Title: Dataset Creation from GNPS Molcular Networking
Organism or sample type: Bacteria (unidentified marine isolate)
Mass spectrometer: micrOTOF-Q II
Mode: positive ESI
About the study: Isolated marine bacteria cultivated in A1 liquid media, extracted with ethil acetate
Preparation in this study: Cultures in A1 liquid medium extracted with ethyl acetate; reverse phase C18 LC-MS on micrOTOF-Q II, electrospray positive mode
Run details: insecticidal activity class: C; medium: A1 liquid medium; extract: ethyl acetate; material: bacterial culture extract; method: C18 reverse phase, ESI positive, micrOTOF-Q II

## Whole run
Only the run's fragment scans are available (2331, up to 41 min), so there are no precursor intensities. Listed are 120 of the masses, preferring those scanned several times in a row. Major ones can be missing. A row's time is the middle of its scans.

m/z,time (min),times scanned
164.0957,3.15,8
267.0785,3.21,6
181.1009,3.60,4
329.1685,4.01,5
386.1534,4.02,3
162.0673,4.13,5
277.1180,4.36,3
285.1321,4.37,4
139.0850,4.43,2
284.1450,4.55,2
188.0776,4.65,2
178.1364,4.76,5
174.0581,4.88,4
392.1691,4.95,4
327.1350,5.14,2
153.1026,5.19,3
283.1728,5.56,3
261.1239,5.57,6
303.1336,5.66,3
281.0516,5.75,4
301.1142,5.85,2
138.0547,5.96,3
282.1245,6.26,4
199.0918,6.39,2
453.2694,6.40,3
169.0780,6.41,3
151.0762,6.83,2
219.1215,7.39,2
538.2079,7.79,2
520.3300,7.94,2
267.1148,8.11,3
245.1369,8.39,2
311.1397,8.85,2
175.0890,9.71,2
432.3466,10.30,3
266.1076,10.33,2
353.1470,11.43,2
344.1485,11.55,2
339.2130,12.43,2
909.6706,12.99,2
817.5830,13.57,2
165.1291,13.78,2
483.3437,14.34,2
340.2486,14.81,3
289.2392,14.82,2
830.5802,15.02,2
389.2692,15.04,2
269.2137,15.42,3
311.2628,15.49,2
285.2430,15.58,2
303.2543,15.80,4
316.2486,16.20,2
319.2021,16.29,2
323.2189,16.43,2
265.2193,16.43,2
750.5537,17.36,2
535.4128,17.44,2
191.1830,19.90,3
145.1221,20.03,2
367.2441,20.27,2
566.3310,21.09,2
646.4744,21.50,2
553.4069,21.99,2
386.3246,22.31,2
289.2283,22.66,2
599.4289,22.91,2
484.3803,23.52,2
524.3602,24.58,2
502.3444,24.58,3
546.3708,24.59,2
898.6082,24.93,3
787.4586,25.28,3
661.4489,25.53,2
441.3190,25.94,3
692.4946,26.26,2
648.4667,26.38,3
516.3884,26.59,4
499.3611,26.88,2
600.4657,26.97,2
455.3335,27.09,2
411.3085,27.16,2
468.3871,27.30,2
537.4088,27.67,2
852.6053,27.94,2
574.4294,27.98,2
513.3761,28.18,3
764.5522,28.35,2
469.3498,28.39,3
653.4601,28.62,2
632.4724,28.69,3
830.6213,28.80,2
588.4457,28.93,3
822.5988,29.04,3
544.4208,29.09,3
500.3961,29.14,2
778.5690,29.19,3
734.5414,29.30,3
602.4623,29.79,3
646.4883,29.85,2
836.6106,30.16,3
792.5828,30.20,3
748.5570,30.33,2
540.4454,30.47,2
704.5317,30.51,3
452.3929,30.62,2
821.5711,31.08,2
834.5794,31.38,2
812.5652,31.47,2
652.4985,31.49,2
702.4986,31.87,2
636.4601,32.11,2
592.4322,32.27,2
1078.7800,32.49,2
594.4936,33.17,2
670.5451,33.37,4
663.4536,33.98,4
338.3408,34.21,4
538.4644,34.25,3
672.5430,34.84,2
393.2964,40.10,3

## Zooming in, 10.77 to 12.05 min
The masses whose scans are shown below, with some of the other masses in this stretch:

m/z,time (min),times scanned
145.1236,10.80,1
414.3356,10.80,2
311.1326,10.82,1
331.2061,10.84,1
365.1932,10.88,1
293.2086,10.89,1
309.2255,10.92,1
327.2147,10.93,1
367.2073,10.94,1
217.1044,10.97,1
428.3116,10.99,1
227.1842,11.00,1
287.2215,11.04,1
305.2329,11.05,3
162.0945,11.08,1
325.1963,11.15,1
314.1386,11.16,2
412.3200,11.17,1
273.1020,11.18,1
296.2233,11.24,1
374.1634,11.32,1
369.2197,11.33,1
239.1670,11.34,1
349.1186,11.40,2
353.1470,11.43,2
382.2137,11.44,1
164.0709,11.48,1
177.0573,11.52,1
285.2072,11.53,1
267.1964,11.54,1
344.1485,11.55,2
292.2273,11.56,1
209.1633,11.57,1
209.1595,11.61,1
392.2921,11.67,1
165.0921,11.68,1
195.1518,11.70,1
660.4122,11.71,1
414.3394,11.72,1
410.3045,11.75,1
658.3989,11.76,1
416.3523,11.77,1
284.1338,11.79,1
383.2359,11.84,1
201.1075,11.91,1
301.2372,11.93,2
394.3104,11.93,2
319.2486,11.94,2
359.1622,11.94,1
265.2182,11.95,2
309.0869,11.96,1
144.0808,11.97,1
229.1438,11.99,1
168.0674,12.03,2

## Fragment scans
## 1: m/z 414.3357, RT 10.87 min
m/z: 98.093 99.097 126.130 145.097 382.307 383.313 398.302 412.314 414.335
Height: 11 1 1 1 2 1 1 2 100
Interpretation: Ion C27H44NO2+, likely [M+H]+ of C27H43NO2; structure open.

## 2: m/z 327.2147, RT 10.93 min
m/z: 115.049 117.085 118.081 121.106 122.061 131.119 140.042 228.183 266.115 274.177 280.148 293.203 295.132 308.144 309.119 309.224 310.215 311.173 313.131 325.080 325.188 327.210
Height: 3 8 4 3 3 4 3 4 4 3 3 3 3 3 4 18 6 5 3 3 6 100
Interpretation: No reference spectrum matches. No formula scored well. By mass alone: 131.119 C6H15N2O+.

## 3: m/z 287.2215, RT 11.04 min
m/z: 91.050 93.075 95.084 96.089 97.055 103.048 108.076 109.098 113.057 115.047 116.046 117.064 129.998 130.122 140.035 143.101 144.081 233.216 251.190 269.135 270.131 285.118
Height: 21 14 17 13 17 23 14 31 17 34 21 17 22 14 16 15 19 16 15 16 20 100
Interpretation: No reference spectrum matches. No formula scored well.

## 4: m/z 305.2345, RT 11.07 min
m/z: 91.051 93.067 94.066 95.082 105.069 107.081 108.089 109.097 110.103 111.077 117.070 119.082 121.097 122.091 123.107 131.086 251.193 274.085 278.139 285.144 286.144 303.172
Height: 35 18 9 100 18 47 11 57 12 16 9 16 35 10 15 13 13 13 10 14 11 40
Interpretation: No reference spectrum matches. No formula scored well. By mass alone: 94.066 C6H8N+.

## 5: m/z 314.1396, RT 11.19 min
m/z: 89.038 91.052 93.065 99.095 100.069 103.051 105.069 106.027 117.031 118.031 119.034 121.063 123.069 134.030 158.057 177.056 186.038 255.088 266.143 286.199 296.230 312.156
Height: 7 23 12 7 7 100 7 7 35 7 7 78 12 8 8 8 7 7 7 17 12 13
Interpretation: Tentative composition C18H20NO4+.

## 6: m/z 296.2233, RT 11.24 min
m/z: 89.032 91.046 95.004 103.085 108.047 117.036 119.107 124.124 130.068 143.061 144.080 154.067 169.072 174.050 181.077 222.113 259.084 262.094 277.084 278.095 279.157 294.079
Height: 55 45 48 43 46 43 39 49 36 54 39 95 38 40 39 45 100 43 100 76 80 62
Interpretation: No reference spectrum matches. No formula scored well. By mass alone: 119.107 C6H15O2+.

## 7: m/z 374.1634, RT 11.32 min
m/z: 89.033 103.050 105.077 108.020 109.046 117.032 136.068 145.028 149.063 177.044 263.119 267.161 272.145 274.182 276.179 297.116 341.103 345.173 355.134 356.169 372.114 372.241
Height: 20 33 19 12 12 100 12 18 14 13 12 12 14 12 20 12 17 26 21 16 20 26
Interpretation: Tentative composition C20H24NO6+. This scan alone may not settle the call. Some main peaks are unassigned, so the spectrum may be mixed.

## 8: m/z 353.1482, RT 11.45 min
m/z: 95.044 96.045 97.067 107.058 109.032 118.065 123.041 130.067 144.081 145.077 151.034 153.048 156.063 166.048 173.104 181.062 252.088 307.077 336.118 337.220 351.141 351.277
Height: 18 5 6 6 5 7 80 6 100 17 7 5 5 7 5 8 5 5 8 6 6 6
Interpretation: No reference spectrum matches. Tentative formulas, best first: C12H25N4O6S+ 0.12. By mass alone: 118.065 C8H8N+.

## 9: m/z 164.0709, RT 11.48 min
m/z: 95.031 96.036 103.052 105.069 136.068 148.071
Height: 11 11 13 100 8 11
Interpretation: Tentative composition C9H10NO2+. Confidence 0.73.
Annotated peaks:
105.069 C8H9+

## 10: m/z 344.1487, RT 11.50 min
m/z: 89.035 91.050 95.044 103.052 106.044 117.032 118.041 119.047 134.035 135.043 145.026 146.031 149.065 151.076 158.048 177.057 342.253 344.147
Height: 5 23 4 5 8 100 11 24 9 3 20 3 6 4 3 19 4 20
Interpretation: Tentatively n-feruloyl-3-methoxytyramine, COc1cc(C=CC(=O)NCCc2ccc(O)c(OC)c2)ccc1O (C19H21NO5, [M+H]+). Confidence 0.61. Class: Cinnamic acids and derivatives.
Ranked candidates for C19H21NO5 [M+H]+:
n-feruloyl-3-methoxytyramine, COc1cc(C=CC(=O)NCCc2ccc(O)c(OC)c2)ccc1O, p=0.61
something else, p=0.39
Annotated peaks:
103.052 C8H7+
117.032 C8H5O+
119.047 C8H7O+
145.026 C9H5O2+
344.147 C19H22NO5+ precursor

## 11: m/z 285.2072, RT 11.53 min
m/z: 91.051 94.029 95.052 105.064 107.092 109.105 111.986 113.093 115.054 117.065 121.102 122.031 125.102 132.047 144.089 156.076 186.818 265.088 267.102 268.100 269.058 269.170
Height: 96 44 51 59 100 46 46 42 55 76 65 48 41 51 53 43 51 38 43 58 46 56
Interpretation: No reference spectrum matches. No formula scored well. By mass alone: 121.102 C9H13+.

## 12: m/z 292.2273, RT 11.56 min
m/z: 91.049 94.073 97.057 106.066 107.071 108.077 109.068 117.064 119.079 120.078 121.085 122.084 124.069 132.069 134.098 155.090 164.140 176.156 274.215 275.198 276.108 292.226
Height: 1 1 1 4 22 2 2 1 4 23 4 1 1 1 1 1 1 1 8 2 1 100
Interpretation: Composition C18H30NO2+; not identified further. This scan alone may not settle the call. Confidence 0.92.
Annotated peaks:
106.066 C7H8N+
274.215 C18H28NO+
275.198 C18H27O2+
292.226 C18H30NO2+ precursor

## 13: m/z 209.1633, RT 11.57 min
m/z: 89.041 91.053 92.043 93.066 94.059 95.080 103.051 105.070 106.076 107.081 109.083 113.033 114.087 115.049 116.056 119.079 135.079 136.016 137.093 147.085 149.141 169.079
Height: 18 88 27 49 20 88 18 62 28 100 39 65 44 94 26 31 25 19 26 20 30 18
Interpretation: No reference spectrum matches. No formula scored well. Losses from the precursor: C2H4O2 to 149.141. By mass alone: 149.141 C5H17N4O+.

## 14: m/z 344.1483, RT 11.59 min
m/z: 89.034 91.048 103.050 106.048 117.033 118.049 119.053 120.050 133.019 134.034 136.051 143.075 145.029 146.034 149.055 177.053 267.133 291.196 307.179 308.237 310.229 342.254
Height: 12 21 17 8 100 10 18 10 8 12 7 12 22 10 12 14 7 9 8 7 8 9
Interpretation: Composition C19H22NO5+; not identified further. Confidence 0.97.
Annotated peaks:
106.048 C3H8NO3+
117.033 C8H5O+
118.049 C4H8NO3+
145.029 C9H5O2+
177.053 C10H9O3+

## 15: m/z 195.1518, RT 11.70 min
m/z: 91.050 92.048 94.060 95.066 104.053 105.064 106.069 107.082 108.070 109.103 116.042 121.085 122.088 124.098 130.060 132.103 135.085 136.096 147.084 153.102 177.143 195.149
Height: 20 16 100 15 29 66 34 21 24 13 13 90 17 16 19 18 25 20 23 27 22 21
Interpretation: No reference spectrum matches. No formula scored well.

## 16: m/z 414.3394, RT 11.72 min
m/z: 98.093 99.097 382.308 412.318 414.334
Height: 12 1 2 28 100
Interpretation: Composition C27H44NO2+; not identified further.

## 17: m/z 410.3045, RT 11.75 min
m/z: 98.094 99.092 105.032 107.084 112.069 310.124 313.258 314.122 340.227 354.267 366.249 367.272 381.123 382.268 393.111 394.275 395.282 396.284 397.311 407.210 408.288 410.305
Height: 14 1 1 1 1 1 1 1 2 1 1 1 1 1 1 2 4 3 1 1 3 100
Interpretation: Ion C27H40NO2+, likely [M+H]+ of C27H39NO2; structure open. This scan alone may not settle the call. Confidence 0.87.
Ranked candidates for C27H39NO2 [M+H]+:
CC1CCC2C(C)c3ccc4c(c3CN2C1)CC1C4CC(O)C2CC(O)CCC21C, p=0.21
something else, p=0.79
Annotated peaks:
98.094 C6H12N+
105.032 C7H5O+
107.084 C8H11+
340.227 C22H30NO2+
382.268 C25H36NO2+
394.275 C26H36NO2+
396.284 C26H38NO2+
410.305 C27H40NO2+ precursor

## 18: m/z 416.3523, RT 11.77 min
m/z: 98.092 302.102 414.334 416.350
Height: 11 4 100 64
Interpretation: Composition C27H46NO2+; not identified further.

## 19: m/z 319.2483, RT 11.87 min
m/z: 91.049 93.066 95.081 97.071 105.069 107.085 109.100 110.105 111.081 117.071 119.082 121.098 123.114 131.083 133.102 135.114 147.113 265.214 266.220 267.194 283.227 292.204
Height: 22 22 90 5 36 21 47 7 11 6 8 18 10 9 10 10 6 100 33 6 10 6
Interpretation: Tentative composition C17H35O5+. Confidence 0.51.
Annotated peaks:
105.069 C8H9+
107.085 C8H11+
109.100 C8H13+
111.081 C7H11O+
131.083 C10H11+
133.102 C10H13+
265.214 C17H29O2+
267.194 C16H27O3+
283.227 C17H31O3+

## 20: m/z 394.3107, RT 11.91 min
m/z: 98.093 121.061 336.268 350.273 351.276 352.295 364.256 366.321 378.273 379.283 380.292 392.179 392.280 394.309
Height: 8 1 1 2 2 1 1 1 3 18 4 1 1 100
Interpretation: Tentative composition C27H40NO+. Another ion of the same compound would help confirm this. Confidence 0.56.
Annotated peaks:
352.295 C25H38N+
378.273 C26H36NO+
380.292 C26H38NO+
394.309 C27H40NO+ precursor

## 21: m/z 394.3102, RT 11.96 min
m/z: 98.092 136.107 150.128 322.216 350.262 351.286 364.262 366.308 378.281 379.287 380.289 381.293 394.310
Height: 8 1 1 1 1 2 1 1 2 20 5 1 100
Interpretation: Tentative composition C27H40NO+. Confidence 0.84.
Ranked candidates for C27H39NO [M+H]+:
CC1CCC2C(C)C3C(CC4C5CCC6=CC(=O)C=CC6(C)C5CCC43C)N2C1 (in silico), p=0.16
something else, p=0.84
Annotated peaks:
322.216 C22H28NO+
364.262 C25H34NO+
378.281 C26H36NO+
394.310 C27H40NO+ precursor

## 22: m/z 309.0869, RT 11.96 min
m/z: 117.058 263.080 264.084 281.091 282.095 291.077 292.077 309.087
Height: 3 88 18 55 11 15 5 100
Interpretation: Likely Flazin, O=C(O)c1cc2c([nH]c3ccccc32)c(-c2ccc(CO)o2)n1 (C17H12N2O4, [M+H]+). Confidence 0.74.
Ranked candidates for C17H12N2O4 [M+H]+:
Flazin, O=C(O)c1cc2c([nH]c3ccccc32)c(-c2ccc(CO)o2)n1, p=0.74
something else, p=0.26
Annotated peaks:
263.080 C16H11N2O2+
281.091 C16H13N2O3+
291.077 C17H11N2O3+
309.087 C17H13N2O4+ precursor

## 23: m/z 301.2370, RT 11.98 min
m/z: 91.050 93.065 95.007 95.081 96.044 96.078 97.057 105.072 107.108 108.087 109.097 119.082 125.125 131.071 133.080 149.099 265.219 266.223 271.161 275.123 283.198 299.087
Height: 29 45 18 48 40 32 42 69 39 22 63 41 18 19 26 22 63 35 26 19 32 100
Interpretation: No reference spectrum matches. No formula scored well.

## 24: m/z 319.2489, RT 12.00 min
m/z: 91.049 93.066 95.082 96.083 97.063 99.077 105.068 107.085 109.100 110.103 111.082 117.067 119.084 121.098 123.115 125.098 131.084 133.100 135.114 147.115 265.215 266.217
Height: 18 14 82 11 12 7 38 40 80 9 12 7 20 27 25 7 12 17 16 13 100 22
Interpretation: Tentative composition C17H35O5+. Confidence 0.51.
Annotated peaks:
97.063 C6H9O+
105.068 C8H9+
107.085 C8H11+
109.100 C8H13+
119.084 C9H11+
123.115 C9H15+
131.084 C10H11+
133.100 C10H13+
147.115 C11H15+
265.215 C17H29O2+

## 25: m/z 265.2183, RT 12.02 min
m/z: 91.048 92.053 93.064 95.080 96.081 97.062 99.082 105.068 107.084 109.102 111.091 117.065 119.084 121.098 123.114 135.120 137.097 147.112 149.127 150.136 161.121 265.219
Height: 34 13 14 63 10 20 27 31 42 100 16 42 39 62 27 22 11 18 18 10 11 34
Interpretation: Tentative composition C17H29O2+. Some main peaks are unassigned, so the spectrum may be mixed.

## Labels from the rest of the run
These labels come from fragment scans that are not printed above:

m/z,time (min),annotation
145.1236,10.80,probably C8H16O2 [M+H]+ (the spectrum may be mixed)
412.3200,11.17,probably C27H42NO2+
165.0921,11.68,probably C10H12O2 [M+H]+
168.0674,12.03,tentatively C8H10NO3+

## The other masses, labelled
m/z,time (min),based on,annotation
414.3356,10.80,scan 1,probably C27H43NO2 [M+H]+
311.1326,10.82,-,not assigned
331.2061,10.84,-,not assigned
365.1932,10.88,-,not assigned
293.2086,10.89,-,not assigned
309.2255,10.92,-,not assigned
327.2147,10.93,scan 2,not assigned
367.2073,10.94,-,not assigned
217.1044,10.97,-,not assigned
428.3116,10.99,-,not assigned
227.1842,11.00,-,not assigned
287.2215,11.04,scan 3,not assigned
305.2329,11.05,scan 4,not assigned
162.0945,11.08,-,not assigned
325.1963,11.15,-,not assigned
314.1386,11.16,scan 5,tentatively C18H20NO4+
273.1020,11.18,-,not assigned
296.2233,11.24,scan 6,not assigned
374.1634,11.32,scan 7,tentatively C20H24NO6+ (the spectrum may be mixed)
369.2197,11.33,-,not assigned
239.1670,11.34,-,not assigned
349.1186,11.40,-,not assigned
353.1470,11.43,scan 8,not assigned
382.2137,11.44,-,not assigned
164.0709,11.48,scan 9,tentatively C9H10NO2+
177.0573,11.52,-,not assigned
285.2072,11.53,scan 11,not assigned
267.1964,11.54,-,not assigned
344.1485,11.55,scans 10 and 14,"tentatively n-feruloyl-3-methoxytyramine, C19H21NO5 [M+H]+"
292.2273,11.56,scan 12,probably C18H30NO2+
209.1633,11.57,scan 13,not assigned
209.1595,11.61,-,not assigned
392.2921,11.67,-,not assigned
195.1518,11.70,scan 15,not assigned
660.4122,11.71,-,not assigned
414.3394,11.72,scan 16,probably C27H44NO2+
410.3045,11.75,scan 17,probably C27H39NO2 [M+H]+
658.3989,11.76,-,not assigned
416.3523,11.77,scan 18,probably C27H46NO2+
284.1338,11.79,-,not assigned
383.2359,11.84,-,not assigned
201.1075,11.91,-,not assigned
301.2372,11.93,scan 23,not assigned
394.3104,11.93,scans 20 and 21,tentatively C27H40NO+
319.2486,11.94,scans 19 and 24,tentatively C17H35O5+
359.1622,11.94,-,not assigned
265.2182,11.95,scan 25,tentatively C17H29O2+ (the spectrum may be mixed)
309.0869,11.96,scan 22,"likely Flazin, C17H12N2O4 [M+H]+"
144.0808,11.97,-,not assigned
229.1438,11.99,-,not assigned